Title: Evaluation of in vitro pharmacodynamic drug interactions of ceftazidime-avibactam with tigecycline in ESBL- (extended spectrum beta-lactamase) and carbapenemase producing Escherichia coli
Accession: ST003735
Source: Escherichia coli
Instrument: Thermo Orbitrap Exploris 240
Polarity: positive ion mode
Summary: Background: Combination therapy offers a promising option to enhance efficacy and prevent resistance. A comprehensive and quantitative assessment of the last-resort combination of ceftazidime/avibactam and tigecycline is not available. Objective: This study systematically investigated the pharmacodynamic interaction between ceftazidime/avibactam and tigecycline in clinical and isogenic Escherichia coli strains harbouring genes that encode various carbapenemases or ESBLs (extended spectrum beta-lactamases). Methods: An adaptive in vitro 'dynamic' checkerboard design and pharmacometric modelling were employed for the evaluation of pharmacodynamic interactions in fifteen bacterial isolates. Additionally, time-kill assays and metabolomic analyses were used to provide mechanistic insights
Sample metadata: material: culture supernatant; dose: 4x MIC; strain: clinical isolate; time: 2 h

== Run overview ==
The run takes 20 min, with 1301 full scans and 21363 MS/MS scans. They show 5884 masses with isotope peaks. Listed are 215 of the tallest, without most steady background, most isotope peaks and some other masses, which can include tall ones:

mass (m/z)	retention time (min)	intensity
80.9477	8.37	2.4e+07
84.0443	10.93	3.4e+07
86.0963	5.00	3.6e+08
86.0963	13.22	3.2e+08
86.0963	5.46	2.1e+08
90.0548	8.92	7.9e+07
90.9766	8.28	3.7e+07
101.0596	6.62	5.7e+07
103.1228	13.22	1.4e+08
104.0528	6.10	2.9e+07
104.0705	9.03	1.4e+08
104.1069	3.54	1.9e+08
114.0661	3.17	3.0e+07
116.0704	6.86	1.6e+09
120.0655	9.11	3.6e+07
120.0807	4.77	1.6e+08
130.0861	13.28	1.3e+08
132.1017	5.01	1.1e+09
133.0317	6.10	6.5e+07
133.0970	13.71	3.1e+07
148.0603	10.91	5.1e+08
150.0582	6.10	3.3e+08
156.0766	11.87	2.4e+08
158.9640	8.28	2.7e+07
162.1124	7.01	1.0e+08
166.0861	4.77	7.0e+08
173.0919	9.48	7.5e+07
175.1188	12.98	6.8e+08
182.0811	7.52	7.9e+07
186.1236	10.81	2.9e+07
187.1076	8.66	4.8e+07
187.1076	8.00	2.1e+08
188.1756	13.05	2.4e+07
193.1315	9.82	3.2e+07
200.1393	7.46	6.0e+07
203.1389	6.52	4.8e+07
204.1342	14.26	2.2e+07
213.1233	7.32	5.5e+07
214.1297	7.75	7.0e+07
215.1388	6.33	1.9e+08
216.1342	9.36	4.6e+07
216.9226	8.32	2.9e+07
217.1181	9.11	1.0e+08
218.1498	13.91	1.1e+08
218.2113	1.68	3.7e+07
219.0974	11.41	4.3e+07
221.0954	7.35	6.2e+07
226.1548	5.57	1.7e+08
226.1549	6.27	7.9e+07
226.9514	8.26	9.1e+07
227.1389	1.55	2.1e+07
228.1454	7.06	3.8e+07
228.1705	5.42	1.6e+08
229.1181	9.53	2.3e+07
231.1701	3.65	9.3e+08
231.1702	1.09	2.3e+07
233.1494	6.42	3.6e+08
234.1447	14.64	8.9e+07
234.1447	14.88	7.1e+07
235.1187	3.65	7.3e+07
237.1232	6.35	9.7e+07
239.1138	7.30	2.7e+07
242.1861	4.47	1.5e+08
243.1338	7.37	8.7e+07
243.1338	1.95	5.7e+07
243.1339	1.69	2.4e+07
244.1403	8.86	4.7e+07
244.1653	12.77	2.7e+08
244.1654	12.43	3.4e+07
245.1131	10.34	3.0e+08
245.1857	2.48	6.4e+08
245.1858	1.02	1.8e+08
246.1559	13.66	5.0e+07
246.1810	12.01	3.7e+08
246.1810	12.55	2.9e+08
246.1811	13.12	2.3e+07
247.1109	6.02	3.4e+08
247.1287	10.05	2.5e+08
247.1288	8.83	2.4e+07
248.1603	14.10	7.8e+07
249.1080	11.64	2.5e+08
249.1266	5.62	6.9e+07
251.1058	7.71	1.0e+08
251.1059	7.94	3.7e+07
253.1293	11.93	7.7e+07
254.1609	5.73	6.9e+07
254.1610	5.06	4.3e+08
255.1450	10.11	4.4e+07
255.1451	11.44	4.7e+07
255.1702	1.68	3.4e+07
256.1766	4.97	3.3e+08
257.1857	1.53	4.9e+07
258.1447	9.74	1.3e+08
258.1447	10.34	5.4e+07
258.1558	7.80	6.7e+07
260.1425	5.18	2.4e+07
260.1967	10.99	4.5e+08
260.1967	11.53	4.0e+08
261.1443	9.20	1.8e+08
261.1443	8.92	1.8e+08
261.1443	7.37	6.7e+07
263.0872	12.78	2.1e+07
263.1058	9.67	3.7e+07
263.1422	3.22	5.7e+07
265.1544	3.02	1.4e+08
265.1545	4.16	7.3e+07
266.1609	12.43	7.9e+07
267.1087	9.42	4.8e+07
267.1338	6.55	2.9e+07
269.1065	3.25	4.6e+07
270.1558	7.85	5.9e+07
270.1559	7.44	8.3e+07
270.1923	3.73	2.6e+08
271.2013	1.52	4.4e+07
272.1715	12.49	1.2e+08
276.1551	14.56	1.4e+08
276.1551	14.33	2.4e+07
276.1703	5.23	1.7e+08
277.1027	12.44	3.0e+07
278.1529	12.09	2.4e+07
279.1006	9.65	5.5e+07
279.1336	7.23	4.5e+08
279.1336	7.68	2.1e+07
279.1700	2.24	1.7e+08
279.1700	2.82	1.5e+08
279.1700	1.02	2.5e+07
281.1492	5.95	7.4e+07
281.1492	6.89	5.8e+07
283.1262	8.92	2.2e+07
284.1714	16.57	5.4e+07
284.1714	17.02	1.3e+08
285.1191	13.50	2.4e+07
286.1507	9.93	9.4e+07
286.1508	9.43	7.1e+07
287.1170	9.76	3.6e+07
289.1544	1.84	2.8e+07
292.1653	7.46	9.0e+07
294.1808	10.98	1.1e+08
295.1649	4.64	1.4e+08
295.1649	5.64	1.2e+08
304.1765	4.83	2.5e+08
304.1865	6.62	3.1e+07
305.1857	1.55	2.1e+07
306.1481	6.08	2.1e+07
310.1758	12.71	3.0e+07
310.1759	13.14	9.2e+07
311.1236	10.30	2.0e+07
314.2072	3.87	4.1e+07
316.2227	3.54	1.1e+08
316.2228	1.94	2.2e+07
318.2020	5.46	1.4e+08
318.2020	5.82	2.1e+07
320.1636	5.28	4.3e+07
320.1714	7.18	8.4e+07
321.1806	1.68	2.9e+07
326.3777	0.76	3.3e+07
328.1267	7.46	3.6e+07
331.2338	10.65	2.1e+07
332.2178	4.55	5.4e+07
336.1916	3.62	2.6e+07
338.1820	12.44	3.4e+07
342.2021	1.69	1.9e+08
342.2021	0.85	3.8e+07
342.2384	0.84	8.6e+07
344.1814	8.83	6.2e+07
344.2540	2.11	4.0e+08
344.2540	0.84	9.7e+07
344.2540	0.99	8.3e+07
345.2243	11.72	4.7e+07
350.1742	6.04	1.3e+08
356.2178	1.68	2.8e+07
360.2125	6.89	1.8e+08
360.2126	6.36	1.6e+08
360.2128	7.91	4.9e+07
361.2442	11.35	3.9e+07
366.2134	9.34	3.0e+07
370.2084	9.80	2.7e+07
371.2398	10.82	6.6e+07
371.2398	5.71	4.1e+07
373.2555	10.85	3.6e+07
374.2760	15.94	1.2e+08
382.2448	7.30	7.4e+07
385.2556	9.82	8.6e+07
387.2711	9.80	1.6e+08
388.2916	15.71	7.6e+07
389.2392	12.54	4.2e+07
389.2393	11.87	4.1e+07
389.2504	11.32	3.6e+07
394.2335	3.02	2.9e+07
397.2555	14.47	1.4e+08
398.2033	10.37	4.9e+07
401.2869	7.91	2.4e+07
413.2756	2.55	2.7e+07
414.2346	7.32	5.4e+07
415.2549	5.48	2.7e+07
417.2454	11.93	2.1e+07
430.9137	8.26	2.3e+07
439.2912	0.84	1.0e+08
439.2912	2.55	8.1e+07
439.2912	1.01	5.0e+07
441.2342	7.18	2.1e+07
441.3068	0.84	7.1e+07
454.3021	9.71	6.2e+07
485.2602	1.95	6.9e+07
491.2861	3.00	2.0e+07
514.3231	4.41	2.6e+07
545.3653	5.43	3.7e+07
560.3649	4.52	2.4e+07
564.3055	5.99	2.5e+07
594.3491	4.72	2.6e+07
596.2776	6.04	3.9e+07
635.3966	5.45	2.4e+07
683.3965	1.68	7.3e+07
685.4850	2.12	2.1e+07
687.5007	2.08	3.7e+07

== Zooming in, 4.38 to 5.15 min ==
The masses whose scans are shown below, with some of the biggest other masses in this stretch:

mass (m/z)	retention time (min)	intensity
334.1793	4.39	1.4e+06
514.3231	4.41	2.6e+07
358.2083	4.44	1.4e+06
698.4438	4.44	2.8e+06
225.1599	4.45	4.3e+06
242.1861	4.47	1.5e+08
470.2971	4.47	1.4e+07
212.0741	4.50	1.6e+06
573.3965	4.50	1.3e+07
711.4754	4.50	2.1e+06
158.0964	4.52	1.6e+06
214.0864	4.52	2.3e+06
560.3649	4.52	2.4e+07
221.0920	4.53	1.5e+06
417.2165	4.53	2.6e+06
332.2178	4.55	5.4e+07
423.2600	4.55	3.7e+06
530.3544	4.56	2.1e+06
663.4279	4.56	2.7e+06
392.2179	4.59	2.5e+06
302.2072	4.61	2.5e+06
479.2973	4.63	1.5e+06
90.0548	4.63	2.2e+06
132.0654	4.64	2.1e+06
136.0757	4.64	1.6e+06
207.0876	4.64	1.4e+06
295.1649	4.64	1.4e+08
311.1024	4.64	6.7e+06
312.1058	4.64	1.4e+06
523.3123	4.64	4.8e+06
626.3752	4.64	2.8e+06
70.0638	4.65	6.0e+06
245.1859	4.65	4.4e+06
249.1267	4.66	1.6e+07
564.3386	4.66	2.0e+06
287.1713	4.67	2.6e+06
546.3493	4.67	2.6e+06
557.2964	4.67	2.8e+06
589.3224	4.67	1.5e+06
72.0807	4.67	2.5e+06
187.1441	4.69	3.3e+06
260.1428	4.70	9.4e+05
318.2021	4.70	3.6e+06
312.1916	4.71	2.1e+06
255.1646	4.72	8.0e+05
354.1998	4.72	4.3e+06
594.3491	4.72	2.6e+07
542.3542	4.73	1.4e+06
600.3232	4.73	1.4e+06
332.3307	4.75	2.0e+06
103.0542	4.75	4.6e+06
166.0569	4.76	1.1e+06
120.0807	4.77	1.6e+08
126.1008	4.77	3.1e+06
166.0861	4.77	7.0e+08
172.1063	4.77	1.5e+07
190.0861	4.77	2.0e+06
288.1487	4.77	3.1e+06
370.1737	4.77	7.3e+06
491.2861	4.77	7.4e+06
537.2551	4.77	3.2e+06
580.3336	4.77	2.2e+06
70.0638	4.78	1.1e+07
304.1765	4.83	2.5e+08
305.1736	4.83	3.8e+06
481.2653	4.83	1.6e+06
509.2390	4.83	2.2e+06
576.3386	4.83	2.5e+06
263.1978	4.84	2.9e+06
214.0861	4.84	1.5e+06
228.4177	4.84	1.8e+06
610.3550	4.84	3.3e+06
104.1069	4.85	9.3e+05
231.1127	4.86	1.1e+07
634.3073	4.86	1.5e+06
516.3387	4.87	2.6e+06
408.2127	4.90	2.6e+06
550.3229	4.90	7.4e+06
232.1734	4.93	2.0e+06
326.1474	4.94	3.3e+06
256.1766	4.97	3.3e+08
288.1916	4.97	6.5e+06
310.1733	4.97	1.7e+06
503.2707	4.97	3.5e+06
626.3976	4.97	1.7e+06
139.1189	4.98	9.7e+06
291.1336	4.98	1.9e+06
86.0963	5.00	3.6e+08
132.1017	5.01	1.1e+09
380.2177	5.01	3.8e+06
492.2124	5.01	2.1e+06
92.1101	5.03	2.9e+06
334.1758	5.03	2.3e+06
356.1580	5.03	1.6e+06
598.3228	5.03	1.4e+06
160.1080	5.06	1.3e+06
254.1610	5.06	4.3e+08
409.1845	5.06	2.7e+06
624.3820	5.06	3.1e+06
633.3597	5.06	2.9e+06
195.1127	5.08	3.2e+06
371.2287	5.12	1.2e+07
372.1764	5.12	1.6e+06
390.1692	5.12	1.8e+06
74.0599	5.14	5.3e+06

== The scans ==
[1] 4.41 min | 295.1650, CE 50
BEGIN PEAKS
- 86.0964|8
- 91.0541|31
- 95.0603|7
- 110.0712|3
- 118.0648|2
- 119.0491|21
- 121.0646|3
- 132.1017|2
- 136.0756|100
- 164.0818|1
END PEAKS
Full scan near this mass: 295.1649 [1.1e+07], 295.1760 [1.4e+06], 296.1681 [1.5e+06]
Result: Level 2: H-Tyr-Ile-OH | C15H22N2O4 | [M+H]+ | NC(Cc1ccc(O)cc1)C(=O)NC(C(=O)O)C(C)CC Could also be H-Tyr-Leu-OH (CC(C)CC(NC(=O)C(N)Cc1ccc(O)cc1)C(=O)O).
Peak assignments: 86.0964: C5H12N+ | 91.0541: C7H7+ | 119.0491: C8H7O+ | 121.0646: C8H9O+ | 132.1017: C6H14NO2+ | 136.0756: C8H10NO+

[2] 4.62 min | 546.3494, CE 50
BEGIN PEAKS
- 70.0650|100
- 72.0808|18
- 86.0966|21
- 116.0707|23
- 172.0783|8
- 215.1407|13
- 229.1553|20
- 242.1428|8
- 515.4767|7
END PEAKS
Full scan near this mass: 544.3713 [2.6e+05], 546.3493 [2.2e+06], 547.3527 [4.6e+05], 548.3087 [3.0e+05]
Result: Fragments with one fitting formula: 116.0707 C5H10NO2+, 86.0966 C5H12N+, 72.0808 C4H10N+, 70.0650 C4H8N+. Commonly read as 86.0966 (leucine or isoleucine immonium), 70.0650 (proline immonium), though other structures fit.

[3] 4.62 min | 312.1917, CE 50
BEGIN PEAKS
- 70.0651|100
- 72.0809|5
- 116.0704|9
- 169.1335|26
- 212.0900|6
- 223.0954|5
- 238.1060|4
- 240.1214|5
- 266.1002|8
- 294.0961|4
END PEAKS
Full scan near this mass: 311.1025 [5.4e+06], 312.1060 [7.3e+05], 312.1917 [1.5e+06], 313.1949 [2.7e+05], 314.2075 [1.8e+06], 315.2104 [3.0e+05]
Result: [M+H]+ of C15H25N3O4; a weak lead is Pro-Val-Pro, CC(C)C(NC(=O)C1CCCN1)C(=O)N1CCCC1C(=O)O or something close to it. Estimated probability 0.62.
Peak assignments: 70.0651: C4H8N+ | 72.0809: C4H10N+ | 116.0704: C5H10NO2+ | 169.1335: C9H17N2O+

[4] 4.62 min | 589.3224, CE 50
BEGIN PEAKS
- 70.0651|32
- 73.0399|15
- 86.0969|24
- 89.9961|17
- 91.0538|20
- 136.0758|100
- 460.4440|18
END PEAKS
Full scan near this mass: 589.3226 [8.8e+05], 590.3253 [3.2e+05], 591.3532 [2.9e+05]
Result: This mass peaks at the same time as that of scan 1, and the two masses fit one molecule, C15H22N2O4, as [M+H]+ there and [2M+H]+ here. Without that clue: [2M+H]+ of C15H22N2O4; probably H-Tyr-Leu-OH, CC(C)CC(NC(=O)C(N)Cc1ccc(O)cc1)C(=O)O or a near isomer. Another ion of the same compound would help confirm this. Estimated probability 0.76.
Peak assignments: 70.0651: C4H8N+ | 73.0399: C2H5N2O+ | 86.0969: C5H12N+ | 91.0538: C7H7+ | 136.0758: C8H10NO+

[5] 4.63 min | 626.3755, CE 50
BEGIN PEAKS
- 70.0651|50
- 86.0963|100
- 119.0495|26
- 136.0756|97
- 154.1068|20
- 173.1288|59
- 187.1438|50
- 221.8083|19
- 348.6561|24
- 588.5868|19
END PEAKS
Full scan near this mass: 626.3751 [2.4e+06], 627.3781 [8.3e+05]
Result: Fragments with one fitting formula: 173.1288 C8H17N2O2+, 136.0756 C8H10NO+, 86.0963 C5H12N+, 70.0651 C4H8N+. Commonly read as 136.0756 (tyrosine immonium), 86.0963 (leucine or isoleucine immonium), 70.0651 (proline immonium), though other structures fit. Ranked ion formulas (unconfirmed): C30H52N5O9+ 0.28.

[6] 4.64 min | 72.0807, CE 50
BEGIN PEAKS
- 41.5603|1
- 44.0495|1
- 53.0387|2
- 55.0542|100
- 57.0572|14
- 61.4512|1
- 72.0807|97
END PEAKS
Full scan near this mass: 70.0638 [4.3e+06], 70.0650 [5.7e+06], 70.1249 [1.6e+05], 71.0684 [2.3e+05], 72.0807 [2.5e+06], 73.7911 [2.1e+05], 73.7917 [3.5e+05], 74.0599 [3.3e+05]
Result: Ion formula C4H10N+; adduct and structure open. May be an in-source fragment. Estimated probability 1.00.
Peak assignments: 55.0542: C4H7+ loss of NH3 | 72.0807: C4H10N+ (precursor)

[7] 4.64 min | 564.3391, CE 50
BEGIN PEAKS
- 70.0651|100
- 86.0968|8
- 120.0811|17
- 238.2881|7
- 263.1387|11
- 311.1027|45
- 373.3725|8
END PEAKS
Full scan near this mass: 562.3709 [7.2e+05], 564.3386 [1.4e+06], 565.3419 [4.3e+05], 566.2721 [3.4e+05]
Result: Fragments with one fitting formula: 120.0811 C8H10N+, 86.0968 C5H12N+, 70.0651 C4H8N+. Commonly read as 120.0811 (phenylalanine immonium), 70.0651 (proline immonium), though other structures fit.

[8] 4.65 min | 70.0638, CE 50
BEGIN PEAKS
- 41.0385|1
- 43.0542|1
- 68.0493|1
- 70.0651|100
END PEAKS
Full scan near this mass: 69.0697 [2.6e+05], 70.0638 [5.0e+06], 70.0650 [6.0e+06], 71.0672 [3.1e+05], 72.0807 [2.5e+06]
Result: Best ion formula, uncertain: C4H8N+. Estimated probability 0.88.
Peak assignments: 41.0385: C3H5+ loss of CH3N | 43.0542: C3H7+ loss of HCN | 70.0651: C4H8N+ (precursor)

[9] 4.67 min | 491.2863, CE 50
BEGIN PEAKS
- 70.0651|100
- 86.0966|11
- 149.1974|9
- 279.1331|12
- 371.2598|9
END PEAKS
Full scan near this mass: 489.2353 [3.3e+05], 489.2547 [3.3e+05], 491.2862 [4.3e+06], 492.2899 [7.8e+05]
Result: Likely formula C25H38N4O6 ([M+H]+, ion C25H39N4O6+). This scan alone may not settle the call. Estimated probability 0.93.
Peak assignments: 70.0651: C4H8N+ | 86.0966: C5H12N+ | 279.1331: C14H19N2O4+
Possible structures for C25H38N4O6 [M+H]+ (probability): CC(C)CC(NC(=O)C(N)C(C)C)C(=O)N1CCCC1C(=O)NC(Cc1ccc(O)cc1)C(=O)O (in silico) 0.07 | CCC(C)C(NC(=O)C(N)C(C)C)C(=O)N1CCCC1C(=O)NC(Cc1ccc(O)cc1)C(=O)O (in silico) 0.04 | something else 0.89

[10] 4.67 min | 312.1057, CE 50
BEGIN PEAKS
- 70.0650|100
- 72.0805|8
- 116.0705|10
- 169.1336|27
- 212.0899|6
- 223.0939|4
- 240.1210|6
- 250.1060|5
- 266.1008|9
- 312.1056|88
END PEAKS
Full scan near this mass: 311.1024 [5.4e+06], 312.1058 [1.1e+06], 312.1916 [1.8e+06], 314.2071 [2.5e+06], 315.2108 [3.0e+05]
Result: Likely formula C17H14N2O4 ([M+H]+, ion C17H15N2O4+). What was isolated is the M+1 isotope of that ion. Estimated probability 0.80. The spectrum may be mixed.

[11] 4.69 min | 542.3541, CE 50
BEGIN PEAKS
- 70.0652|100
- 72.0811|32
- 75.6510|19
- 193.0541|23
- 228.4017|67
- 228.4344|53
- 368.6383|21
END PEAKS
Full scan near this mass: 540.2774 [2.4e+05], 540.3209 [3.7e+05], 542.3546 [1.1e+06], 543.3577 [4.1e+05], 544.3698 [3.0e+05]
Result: Best ion formula, uncertain: C26H48N5O7+. This scan alone may not settle the call. Some main peaks are unassigned, so the spectrum may be mixed.

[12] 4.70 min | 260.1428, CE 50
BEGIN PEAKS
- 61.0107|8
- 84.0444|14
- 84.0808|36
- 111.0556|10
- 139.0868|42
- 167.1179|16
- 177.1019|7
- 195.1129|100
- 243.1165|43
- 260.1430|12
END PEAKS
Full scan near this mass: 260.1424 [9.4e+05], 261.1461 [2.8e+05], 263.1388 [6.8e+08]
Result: Likely formula C11H21N3O2S ([M+H]+, ion C11H22N3O2S+). Estimated probability 0.87.
Peak assignments: 61.0107: C2H5S+ | 84.0444: C4H6NO+ | 84.0808: C5H10N+ | 111.0556: C5H7N2O+ | 139.0868: C7H11N2O+ | 167.1179: C9H15N2O+ loss of C2H7NOS | 177.1019: C10H13N2O+ | 195.1129: C10H15N2O2+ | 243.1165: C11H19N2O2S+ loss of NH3 | 260.1430: C11H22N3O2S+ (precursor)

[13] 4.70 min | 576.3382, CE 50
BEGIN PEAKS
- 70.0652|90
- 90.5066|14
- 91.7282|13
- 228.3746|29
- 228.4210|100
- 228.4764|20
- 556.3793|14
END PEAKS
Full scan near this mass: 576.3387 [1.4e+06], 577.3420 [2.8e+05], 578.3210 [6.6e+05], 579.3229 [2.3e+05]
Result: Best ion formula, uncertain: C29H46N5O7+. This scan alone may not settle the call. Some main peaks are unassigned, so the spectrum may be mixed.

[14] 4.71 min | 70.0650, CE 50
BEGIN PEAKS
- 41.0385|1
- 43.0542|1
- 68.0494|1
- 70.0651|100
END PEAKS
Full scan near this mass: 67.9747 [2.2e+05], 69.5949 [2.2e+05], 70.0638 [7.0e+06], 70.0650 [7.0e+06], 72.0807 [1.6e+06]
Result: Ion formula C4H8N+; adduct and structure open. Estimated probability 0.99. The spectrum may be mixed.
Peak assignments: 41.0385: C3H5+ loss of CH3N | 43.0542: C3H7+ loss of HCN | 70.0651: C4H8N+ (precursor)

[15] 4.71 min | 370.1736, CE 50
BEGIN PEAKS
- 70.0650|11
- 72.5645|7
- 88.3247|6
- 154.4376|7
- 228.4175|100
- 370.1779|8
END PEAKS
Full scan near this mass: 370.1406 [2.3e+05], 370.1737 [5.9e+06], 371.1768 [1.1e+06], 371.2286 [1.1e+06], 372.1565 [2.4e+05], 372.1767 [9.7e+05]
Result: Ion formula C15H29KN3O5+; adduct and structure open. Another ion of the same compound would help confirm this. Some main peaks are unassigned, so the spectrum may be mixed.

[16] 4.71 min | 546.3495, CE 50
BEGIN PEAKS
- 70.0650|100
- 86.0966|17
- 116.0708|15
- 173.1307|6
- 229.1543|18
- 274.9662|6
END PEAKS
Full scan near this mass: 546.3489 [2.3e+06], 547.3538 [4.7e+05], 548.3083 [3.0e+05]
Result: Fragments with one fitting formula: 116.0708 C5H10NO2+, 86.0966 C5H12N+, 70.0650 C4H8N+. Commonly read as 86.0966 (leucine or isoleucine immonium), 70.0650 (proline immonium), though other structures fit.

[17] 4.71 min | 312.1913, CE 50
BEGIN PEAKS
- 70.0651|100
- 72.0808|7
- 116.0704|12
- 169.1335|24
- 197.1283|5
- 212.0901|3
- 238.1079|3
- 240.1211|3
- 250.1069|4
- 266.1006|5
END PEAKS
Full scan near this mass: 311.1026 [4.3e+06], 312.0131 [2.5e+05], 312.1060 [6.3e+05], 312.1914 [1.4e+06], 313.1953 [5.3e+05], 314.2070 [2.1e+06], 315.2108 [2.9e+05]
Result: [M+H]+ of C15H25N3O4; a weak lead is Pro-Val-Pro, CC(C)C(NC(=O)C1CCCN1)C(=O)N1CCCC1C(=O)O or something close to it. Estimated probability 0.64.
Peak assignments: 70.0651: C4H8N+ | 72.0808: C4H10N+ | 116.0704: C5H10NO2+ | 169.1335: C9H17N2O+ | 197.1283: C10H17N2O2+

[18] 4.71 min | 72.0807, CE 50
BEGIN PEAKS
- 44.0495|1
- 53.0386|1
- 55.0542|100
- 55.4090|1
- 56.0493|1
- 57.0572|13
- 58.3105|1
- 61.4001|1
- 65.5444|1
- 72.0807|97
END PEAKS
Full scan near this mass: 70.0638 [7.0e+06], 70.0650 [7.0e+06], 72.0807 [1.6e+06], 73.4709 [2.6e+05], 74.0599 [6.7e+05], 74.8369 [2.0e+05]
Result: Ion formula C4H10N+; adduct and structure open. Estimated probability 1.00.
Peak assignments: 55.0542: C4H7+ loss of NH3 | 72.0807: C4H10N+ (precursor)

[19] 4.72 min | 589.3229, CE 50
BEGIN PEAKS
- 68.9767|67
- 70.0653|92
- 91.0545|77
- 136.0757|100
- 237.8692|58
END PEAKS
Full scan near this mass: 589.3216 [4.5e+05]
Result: This mass peaks at the same time as that of scan 1, and the two masses fit one molecule, C15H22N2O4, as [M+H]+ there and [2M+H]+ here. Going by this scan only: [2M+H]+ of C15H22N2O4; probably H-Tyr-Leu-OH, CC(C)CC(NC(=O)C(N)Cc1ccc(O)cc1)C(=O)O or a near isomer. Estimated probability 0.84. Likely class: Carboxylic acids and derivatives. Another ion of the same compound would help confirm this.
Peak assignments: 70.0653: C4H8N+ | 91.0545: C7H7+ | 136.0757: C8H10NO+

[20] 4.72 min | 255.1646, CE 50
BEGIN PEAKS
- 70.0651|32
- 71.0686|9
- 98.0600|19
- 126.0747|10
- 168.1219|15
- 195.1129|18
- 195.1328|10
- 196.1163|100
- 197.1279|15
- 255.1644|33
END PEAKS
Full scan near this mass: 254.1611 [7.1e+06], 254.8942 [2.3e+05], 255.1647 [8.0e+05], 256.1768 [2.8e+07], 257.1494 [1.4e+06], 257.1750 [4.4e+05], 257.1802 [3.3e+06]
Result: Best ion formula, uncertain: C11H20N5O2+. What was isolated is the M+1 isotope of that ion.

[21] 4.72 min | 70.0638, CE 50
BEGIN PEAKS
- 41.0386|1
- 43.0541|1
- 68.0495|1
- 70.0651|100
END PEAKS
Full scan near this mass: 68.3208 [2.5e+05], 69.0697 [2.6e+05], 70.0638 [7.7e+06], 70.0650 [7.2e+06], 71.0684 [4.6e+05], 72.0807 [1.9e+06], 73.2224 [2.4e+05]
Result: Best ion formula, uncertain: C4H8N+. Estimated probability 0.88.
Peak assignments: 41.0386: C3H5+ loss of CH3N | 43.0541: C3H7+ loss of HCN | 70.0651: C4H8N+ (precursor)

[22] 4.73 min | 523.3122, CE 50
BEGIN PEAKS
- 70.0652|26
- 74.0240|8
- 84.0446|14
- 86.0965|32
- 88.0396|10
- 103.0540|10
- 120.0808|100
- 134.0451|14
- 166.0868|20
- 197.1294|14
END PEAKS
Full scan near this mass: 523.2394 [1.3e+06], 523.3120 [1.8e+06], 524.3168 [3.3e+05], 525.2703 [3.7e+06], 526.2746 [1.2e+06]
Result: Fragments with one fitting formula: 120.0808 C8H10N+, 103.0540 C8H7+, 88.0396 C3H6NO2+, 86.0965 C5H12N+, 84.0446 C4H6NO+, 74.0240 C2H4NO2+, 70.0652 C4H8N+. Commonly read as 120.0808 (phenylalanine immonium), 86.0965 (leucine or isoleucine immonium), 70.0652 (proline immonium), though other structures fit.

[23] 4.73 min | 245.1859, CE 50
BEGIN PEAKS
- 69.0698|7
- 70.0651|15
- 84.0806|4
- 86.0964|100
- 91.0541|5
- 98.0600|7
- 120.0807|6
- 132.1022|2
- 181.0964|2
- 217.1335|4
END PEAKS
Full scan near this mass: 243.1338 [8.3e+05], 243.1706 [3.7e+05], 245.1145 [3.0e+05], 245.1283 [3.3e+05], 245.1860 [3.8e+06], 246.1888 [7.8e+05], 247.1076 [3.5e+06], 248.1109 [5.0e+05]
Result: [M+H]+ of C12H24N2O3; a weak lead is H-Leu-Ile-OH, CCC(C)C(NC(=O)C(N)CC(C)C)C(=O)O or something close to it. Estimated probability 0.56.
Peak assignments: 69.0698: C5H9+ | 70.0651: C4H8N+ | 84.0806: C5H10N+ | 86.0964: C5H12N+ | 91.0541: C7H7+ | 98.0600: C5H8NO+ | 120.0807: C8H10N+

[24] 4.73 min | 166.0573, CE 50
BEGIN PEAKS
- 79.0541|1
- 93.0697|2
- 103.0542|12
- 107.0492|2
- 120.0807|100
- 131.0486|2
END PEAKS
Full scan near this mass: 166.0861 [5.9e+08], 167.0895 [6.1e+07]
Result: Fragments with one fitting formula: 120.0807 C8H10N+, 103.0542 C8H7+. Commonly read as 120.0807 (phenylalanine immonium), though other structures fit. The spectrum may be mixed.

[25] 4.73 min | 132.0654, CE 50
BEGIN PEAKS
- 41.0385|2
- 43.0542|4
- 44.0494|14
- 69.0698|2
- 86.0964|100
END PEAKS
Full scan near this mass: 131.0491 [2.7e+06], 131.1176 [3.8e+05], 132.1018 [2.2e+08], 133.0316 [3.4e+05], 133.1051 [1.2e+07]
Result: Likely formula C5H9NO3 ([M+H]+, ion C5H10NO3+). Some main peaks are unassigned, so the spectrum may be mixed. The spectrum may be mixed.

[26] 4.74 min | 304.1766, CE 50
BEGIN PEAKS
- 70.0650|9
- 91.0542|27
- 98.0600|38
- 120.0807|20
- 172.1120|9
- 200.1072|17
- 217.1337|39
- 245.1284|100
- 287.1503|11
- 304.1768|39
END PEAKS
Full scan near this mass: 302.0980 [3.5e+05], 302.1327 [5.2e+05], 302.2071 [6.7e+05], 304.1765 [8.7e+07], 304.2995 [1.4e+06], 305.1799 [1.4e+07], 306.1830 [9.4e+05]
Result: [M+H]+ of C15H21N5O2; probably N=C(N)NCCCC1NC(=O)C(Cc2ccccc2)NC1=O or a near isomer. Estimated probability 0.77.
Peak assignments: 70.0650: C4H8N+ | 91.0542: C7H7+ | 98.0600: C5H8NO+ | 120.0807: C8H10N+ | 172.1120: C12H14N+ | 200.1072: C13H14NO+ | 217.1337: C13H17N2O+ loss of C2H5N3O | 245.1284: C14H17N2O2+ loss of CH5N3 | 287.1503: C15H19N4O2+ loss of NH3 | 304.1768: C15H22N5O2+ (precursor)

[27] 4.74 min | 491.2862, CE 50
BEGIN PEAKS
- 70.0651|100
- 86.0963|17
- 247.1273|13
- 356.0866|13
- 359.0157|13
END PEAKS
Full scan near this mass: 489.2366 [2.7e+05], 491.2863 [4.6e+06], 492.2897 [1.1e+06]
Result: Likely formula C25H38N4O6 ([M+H]+, ion C25H39N4O6+). This scan alone may not settle the call. Estimated probability 0.93.
Peak assignments: 70.0651: C4H8N+ | 86.0963: C5H12N+
Possible structures for C25H38N4O6 [M+H]+ (probability): CC(C)CC(NC(=O)C(N)C(C)C)C(=O)N1CCCC1C(=O)NC(Cc1ccc(O)cc1)C(=O)O (in silico) 0.07 | CCC(C)C(NC(=O)C(N)C(C)C)C(=O)N1CCCC1C(=O)NC(Cc1ccc(O)cc1)C(=O)O (in silico) 0.04 | something else 0.89

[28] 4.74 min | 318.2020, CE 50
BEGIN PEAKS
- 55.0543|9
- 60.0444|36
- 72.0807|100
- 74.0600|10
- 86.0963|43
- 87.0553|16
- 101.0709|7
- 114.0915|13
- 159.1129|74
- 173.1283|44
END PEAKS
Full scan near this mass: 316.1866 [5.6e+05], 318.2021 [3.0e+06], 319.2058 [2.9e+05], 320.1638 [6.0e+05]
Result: Likely formula C14H27N3O5 ([M+H]+, ion C14H28N3O5+). Estimated probability 0.96.
Peak assignments: 55.0543: C4H7+ | 60.0444: C2H6NO+ | 72.0807: C4H10N+ | 74.0600: C3H8NO+ | 86.0963: C5H12N+ | 87.0553: C3H7N2O+ | 101.0709: C4H9N2O+ | 114.0915: C6H12NO+ | 159.1129: C7H15N2O2+ | 173.1283: C8H17N2O2+
Possible structures for C14H27N3O5 [M+H]+ (probability): Ser-Val-Ile, CCC(C)C(NC(=O)C(NC(=O)C(N)CO)C(C)C)C(=O)O 0.20 | Ser-Val-Leu, CC(C)CC(NC(=O)C(NC(=O)C(N)CO)C(C)C)C(=O)O 0.15 | Ser-Leu-Val, CC(C)CC(NC(=O)C(N)CO)C(=O)NC(C(=O)O)C(C)C 0.07 | something else 0.58

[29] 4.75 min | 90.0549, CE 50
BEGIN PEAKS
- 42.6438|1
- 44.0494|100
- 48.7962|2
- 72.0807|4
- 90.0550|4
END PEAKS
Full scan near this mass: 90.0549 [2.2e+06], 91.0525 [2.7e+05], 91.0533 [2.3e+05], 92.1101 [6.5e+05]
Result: Ion formula C3H8NO2+; adduct and structure open. May be an in-source fragment. Estimated probability 1.00.
Peak assignments: 44.0494: C2H6N+ loss of CH2O2 | 90.0550: C3H8NO2+ (precursor)

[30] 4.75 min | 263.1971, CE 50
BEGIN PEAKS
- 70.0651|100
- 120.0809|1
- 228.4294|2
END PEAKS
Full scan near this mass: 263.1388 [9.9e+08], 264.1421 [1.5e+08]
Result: Best ion formula, uncertain: C12H27N2O4+. Another ion of the same compound would help confirm this. Estimated probability 0.72. The spectrum may be mixed.
Peak assignments: 70.0651: C4H8N+

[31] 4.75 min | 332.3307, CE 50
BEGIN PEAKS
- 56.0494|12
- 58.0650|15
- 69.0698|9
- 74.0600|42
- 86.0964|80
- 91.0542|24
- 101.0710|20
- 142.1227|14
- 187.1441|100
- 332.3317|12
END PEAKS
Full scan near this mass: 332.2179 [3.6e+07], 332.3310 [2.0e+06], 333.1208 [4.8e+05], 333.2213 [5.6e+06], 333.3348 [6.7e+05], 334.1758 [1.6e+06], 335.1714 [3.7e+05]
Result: Best ion formula, uncertain: C23H42N+. Some main peaks are unassigned, so the spectrum may be mixed. The spectrum may be mixed.

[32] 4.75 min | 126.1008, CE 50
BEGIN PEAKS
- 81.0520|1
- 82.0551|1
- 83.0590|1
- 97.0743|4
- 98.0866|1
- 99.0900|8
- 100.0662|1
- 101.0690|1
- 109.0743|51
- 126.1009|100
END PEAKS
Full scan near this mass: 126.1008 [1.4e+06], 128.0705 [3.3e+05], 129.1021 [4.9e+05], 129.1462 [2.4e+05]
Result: Precursor loses NH3 to 109.0743, HCN to 99.0900.

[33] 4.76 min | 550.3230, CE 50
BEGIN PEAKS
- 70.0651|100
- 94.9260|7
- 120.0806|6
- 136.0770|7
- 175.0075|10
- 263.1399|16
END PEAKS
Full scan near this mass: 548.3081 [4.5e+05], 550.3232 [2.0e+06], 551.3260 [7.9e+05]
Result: Fragments with one fitting formula: 120.0806 C8H10N+, 70.0651 C4H8N+. Commonly read as 70.0651 (proline immonium), though other structures fit.

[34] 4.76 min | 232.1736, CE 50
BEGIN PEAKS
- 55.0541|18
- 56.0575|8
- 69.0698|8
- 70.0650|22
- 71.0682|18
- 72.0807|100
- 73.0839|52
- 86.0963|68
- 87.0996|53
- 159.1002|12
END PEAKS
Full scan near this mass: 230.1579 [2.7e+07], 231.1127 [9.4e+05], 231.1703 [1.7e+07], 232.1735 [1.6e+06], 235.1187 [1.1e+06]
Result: [M+H]+ of C11H22N2O3; a weak lead is ValylIsoleucine, CCC(C)C(NC(=O)C(N)C(C)C)C(=O)O or something close to it. Estimated probability 0.51. Likely class: Carboxylic acids and derivatives. What was isolated is the M+1 isotope of that ion.

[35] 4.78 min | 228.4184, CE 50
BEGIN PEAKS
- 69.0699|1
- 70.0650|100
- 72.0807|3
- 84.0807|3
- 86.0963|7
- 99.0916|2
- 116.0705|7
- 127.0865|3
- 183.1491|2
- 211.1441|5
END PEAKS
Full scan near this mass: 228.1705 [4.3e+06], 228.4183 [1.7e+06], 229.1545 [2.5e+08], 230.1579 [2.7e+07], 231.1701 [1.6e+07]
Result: No annotation. The spectrum may be mixed.

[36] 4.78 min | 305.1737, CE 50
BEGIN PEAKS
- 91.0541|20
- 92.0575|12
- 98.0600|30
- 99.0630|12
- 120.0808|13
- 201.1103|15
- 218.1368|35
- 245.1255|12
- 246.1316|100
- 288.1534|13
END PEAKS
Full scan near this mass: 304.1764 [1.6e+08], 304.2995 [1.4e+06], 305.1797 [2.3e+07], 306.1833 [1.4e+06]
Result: Fragments with one fitting formula: 120.0808 C8H10N+, 98.0600 C5H8NO+, 91.0541 C7H7+. Commonly read as 91.0541 (benzyl or tropylium), though other structures fit. The spectrum may be mixed.

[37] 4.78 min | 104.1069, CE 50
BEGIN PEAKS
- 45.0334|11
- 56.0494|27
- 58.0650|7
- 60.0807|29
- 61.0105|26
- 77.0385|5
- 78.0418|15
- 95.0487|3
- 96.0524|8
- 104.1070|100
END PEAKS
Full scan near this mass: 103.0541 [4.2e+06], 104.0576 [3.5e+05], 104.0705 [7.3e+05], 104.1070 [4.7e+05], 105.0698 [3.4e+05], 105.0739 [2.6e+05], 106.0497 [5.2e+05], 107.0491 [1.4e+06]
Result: [M]+ of C5H14NO, probably Choline, C[N+](C)(C)CCO. Estimated probability 0.80. The spectrum may be mixed.
Peak assignments: 45.0334: C2H5O+ loss of C3H9N | 56.0494: C3H6N+ | 58.0650: C3H8N+ dimethyliminium | 60.0807: C3H10N+ protonated trimethylamine | 104.1070: C5H14NO+ (precursor)
Possible structures (probability): Choline, C[N+](C)(C)CCO as [M]+ 0.80 | 1-(trimethylazaniumyl)ethanolate, CC([O-])[N+](C)(C)C as [M+H]+ 0.04 | something else 0.16

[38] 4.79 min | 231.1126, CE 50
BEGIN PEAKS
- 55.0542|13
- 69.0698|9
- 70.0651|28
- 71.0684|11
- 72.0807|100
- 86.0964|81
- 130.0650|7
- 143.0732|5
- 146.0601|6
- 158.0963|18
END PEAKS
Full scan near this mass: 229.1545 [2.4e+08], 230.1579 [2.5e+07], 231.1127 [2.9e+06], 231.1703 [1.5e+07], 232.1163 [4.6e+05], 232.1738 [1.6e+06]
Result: [M+H]+ of C13H14N2O2, probably Tetrahydroharman-3-carboxylic acid, CC1NC(C(=O)O)Cc2c1[nH]c1ccccc21. Estimated probability 0.75. The spectrum may be mixed.
Peak assignments: 55.0542: C4H7+ | 69.0698: C5H9+ | 70.0651: C4H8N+ | 72.0807: C4H10N+ | 130.0650: C9H8N+ indolylmethyl (quinolinium) | 146.0601: C9H8NO+ loss of C4H7NO | 158.0963: C11H12N+ loss of C2H3NO2
Possible structures for C13H14N2O2 [M+H]+ (probability): Tetrahydroharman-3-carboxylic acid, CC1NC(C(=O)O)Cc2c1[nH]c1ccccc21 0.75 | CC1c2c([nH]c3ccccc23)CNC1C(=O)O 0.04 | something else 0.21

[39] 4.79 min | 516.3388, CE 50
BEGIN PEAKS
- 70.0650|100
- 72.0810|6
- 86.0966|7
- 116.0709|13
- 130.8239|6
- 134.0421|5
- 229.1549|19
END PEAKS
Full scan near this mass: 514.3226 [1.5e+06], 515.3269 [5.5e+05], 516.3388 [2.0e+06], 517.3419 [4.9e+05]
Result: Fragments with one fitting formula: 116.0709 C5H10NO2+, 86.0966 C5H12N+, 72.0810 C4H10N+, 70.0650 C4H8N+. Commonly read as 70.0650 (proline immonium), though other structures fit.

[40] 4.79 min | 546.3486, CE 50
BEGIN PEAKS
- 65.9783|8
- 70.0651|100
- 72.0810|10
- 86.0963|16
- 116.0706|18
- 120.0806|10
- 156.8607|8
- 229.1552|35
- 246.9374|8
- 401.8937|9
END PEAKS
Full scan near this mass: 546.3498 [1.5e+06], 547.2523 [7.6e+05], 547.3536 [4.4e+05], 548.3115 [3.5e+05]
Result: Fragments with one fitting formula: 120.0806 C8H10N+, 116.0706 C5H10NO2+, 86.0963 C5H12N+, 72.0810 C4H10N+, 70.0651 C4H8N+. Commonly read as 86.0963 (leucine or isoleucine immonium), 70.0651 (proline immonium), though other structures fit.

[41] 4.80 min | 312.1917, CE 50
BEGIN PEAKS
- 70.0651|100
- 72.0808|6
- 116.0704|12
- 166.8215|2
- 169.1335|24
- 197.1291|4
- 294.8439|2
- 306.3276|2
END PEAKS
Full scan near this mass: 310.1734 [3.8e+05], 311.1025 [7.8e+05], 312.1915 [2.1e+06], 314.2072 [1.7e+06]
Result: [M+H]+ of C15H25N3O4; a weak lead is Pro-Val-Pro, CC(C)C(NC(=O)C1CCCN1)C(=O)N1CCCC1C(=O)O or something close to it. Estimated probability 0.64.
Peak assignments: 70.0651: C4H8N+ | 72.0808: C4H10N+ | 116.0704: C5H10NO2+ | 169.1335: C9H17N2O+

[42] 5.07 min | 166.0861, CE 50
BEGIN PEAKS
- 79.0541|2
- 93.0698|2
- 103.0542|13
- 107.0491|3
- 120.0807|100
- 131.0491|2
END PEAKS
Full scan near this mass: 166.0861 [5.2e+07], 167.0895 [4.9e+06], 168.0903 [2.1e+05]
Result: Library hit: Phenylalanine; C9H11NO2; [M+H]+; NC(Cc1ccccc1)C(=O)O.
Peak assignments: 79.0541: C6H7+ loss of C3H5NO2 | 93.0698: C7H9+ loss of C2H3NO2 | 103.0542: C8H7+ loss of CH5NO2 | 107.0491: C7H7O+ loss of C2H5NO | 120.0807: C8H10N+ loss of CH2O2 | 131.0491: C9H7O+ loss of H2O + NH3

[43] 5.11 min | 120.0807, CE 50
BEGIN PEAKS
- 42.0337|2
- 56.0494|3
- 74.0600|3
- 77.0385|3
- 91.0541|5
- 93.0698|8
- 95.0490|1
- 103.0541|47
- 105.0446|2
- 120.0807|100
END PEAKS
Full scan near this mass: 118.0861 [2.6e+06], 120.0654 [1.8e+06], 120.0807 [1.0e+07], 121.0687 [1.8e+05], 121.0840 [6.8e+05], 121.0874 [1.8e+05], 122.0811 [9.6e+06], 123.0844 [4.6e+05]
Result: Appears at about the same time as scan 42, which has this ion among its fragments, so it may be a piece formed before the scan. Going by this scan only: Ion formula C8H10N+; adduct and structure open. May be an in-source fragment. Estimated probability 1.00.
Peak assignments: 56.0494: C3H6N+ loss of C5H4 | 77.0385: C6H5+ loss of C2H5N | 91.0541: C7H7+ loss of CH3N | 93.0698: C7H9+ loss of HCN | 103.0541: C8H7+ loss of NH3 | 120.0807: C8H10N+ (precursor)

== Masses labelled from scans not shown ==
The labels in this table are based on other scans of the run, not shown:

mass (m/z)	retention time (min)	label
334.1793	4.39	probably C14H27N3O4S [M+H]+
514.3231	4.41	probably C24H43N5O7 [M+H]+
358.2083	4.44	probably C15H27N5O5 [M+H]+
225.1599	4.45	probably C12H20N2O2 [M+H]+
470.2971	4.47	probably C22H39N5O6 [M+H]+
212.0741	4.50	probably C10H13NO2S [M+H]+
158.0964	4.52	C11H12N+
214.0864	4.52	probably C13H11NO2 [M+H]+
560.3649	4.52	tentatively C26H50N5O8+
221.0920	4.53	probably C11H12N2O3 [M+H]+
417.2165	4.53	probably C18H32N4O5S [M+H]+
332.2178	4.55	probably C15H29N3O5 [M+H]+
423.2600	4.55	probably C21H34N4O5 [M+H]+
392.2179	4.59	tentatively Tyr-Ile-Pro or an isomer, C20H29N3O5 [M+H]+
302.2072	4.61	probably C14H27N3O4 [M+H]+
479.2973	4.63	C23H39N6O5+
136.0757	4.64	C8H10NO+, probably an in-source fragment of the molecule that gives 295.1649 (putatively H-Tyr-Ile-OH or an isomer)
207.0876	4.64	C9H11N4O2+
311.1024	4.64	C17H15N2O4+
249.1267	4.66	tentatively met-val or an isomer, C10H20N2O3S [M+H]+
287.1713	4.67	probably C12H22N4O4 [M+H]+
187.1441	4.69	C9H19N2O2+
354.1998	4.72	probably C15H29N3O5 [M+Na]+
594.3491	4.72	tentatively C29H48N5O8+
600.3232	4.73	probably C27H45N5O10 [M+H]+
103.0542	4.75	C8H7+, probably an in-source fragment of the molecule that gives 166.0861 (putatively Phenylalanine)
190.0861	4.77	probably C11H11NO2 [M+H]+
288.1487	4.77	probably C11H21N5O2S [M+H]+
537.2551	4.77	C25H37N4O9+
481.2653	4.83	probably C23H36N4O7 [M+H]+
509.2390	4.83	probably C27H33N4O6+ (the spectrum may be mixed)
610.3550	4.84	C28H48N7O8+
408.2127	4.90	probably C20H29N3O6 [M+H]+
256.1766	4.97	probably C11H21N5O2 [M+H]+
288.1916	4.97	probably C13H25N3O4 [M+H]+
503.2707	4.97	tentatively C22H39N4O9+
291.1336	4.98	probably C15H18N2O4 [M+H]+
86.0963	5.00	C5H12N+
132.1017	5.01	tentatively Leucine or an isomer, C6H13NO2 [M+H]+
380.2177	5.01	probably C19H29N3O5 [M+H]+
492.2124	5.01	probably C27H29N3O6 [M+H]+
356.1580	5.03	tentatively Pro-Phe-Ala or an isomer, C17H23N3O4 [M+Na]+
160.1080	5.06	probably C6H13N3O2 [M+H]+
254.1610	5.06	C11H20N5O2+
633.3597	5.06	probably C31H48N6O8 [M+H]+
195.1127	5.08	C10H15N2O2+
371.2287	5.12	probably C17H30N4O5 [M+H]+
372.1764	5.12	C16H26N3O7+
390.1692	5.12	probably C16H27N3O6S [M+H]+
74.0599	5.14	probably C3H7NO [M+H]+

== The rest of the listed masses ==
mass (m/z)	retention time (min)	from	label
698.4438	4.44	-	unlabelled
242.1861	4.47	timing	probably [M+NH4]+ of the molecule that gives 225.1599 (C12H20N2O2)
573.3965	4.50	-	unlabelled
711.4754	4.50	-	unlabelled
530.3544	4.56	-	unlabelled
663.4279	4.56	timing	probably [2M+H]+ of the molecule that gives 332.2178 (C15H29N3O5)
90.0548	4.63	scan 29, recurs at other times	C3H8NO2+ (perhaps background, or a peak's tail)
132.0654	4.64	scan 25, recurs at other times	probably C5H9NO3 [M+H]+ (the spectrum may be mixed) (perhaps background, or a peak's tail)
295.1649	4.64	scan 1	putatively H-Tyr-Ile-OH or an isomer, C15H22N2O4 [M+H]+
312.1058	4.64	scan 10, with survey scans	probably an isotope peak of 311.1024
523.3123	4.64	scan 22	unlabelled
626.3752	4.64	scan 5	unlabelled
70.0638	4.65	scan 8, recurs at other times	tentatively C4H8N+ (perhaps background, or a peak's tail)
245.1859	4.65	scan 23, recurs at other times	tentatively H-Leu-Ile-OH or an isomer, C12H24N2O3 [M+H]+ (perhaps background, or a peak's tail)
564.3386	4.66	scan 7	unlabelled
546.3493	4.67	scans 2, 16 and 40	unlabelled
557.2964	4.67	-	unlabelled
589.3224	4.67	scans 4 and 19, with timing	likely H-Tyr-Leu-OH or an isomer, C15H22N2O4 [2M+H]+, though it may just be [2M+H]+ of the molecule that gives 295.1649 (putatively H-Tyr-Ile-OH or an isomer)
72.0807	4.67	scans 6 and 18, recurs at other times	C4H10N+ (perhaps background, or a peak's tail)
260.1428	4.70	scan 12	probably C11H21N3O2S [M+H]+
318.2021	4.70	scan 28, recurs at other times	probably C14H27N3O5 [M+H]+ (perhaps background, or a peak's tail)
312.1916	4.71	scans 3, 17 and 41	tentatively Pro-Val-Pro or an isomer, C15H25N3O4 [M+H]+
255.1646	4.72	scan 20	perhaps an isotope peak of C11H20N5O2+
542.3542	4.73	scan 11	tentatively C26H48N5O7+ (the spectrum may be mixed)
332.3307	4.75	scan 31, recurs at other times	tentatively C23H42N+ (the spectrum may be mixed) (perhaps background, or a peak's tail)
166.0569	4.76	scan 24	unlabelled
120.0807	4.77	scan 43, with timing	C8H10N+, probably an in-source fragment of the molecule that gives 166.0861 (putatively Phenylalanine)
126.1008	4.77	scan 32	unlabelled
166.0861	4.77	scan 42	putatively Phenylalanine, C9H11NO2 [M+H]+
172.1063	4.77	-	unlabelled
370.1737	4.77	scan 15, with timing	probably [M+K]+ of the molecule that gives 354.1998 (C15H29N3O5)
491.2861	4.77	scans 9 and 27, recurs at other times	probably C25H38N4O6 [M+H]+ (perhaps background, or a peak's tail)
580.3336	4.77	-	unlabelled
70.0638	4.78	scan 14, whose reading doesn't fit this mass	unlabelled
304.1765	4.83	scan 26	likely N=C(N)NCCCC1NC(=O)C(Cc2ccccc2)NC1=O or an isomer, C15H21N5O2 [M+H]+
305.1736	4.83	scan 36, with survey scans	probably an isotope peak of 304.1765
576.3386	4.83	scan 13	tentatively C29H46N5O7+ (the spectrum may be mixed)
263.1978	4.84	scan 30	tentatively C12H27N2O4+ (the spectrum may be mixed)
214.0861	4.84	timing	probably [M+H-NH3]+ of the molecule that gives 231.1127 (likely Tetrahydroharman-3-carboxylic acid)
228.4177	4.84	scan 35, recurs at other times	unlabelled (perhaps background, or a peak's tail)
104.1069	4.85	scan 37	likely Choline, C5H14NO [M]+ (the spectrum may be mixed)
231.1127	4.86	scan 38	likely Tetrahydroharman-3-carboxylic acid, C13H14N2O2 [M+H]+ (the spectrum may be mixed)
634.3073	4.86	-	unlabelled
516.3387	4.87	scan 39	unlabelled
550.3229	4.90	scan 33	unlabelled
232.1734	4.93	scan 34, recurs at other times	perhaps an isotope peak of C11H23N2O3+ (perhaps background, or a peak's tail)
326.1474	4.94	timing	probably [M+K]+ of the molecule that gives 288.1916 (C13H25N3O4)
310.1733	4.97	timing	probably [M+Na]+ of the molecule that gives 288.1916 (C13H25N3O4)
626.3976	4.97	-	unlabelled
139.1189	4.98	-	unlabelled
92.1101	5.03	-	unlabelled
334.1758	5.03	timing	probably [M+H]+ of the molecule that gives 356.1580 (tentatively Pro-Phe-Ala or an isomer)
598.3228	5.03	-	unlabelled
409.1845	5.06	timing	probably [M+K]+ of the molecule that gives 371.2287 (C17H30N4O5)
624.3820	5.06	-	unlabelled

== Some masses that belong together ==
- At 4.45 min, 2 masses probably come from one molecule, C12H20N2O2: 225.1599 [M+H]+ and 242.1861 [M+NH4]+.
- At 4.55 min, 2 masses probably come from one molecule, C15H29N3O5: 332.2178 [M+H]+ and 663.4279 [2M+H]+.
- At 4.64 min, 2 masses probably come from one molecule, putatively H-Tyr-Ile-OH or an isomer (C15H22N2O4): 295.1649 [M+H]+ and 136.0757 fragment.
- At 4.72 min, 2 masses probably come from one molecule, C15H29N3O5: 354.1998 [M+Na]+ and 370.1737 [M+K]+.
- At 4.77 min, 3 masses probably come from one molecule, putatively Phenylalanine (C9H11NO2): 166.0861 [M+H]+, 103.0542 fragment and 120.0807 fragment.
- At 4.86 min, 2 masses probably come from one molecule, likely Tetrahydroharman-3-carboxylic acid (C13H14N2O2): 231.1127 [M+H]+ and 214.0861 [M+H-NH3]+.
- At 4.97 min, 3 masses probably come from one molecule, C13H25N3O4: 288.1916 [M+H]+, 310.1733 [M+Na]+ and 326.1474 [M+K]+.
- At 5.03 min, 2 masses probably come from one molecule, tentatively Pro-Phe-Ala or an isomer (C17H23N3O4): 356.1580 [M+Na]+ and 334.1758 [M+H]+.
- At 5.12 min, 2 masses probably come from one molecule, C17H30N4O5: 371.2287 [M+H]+ and 409.1845 [M+K]+.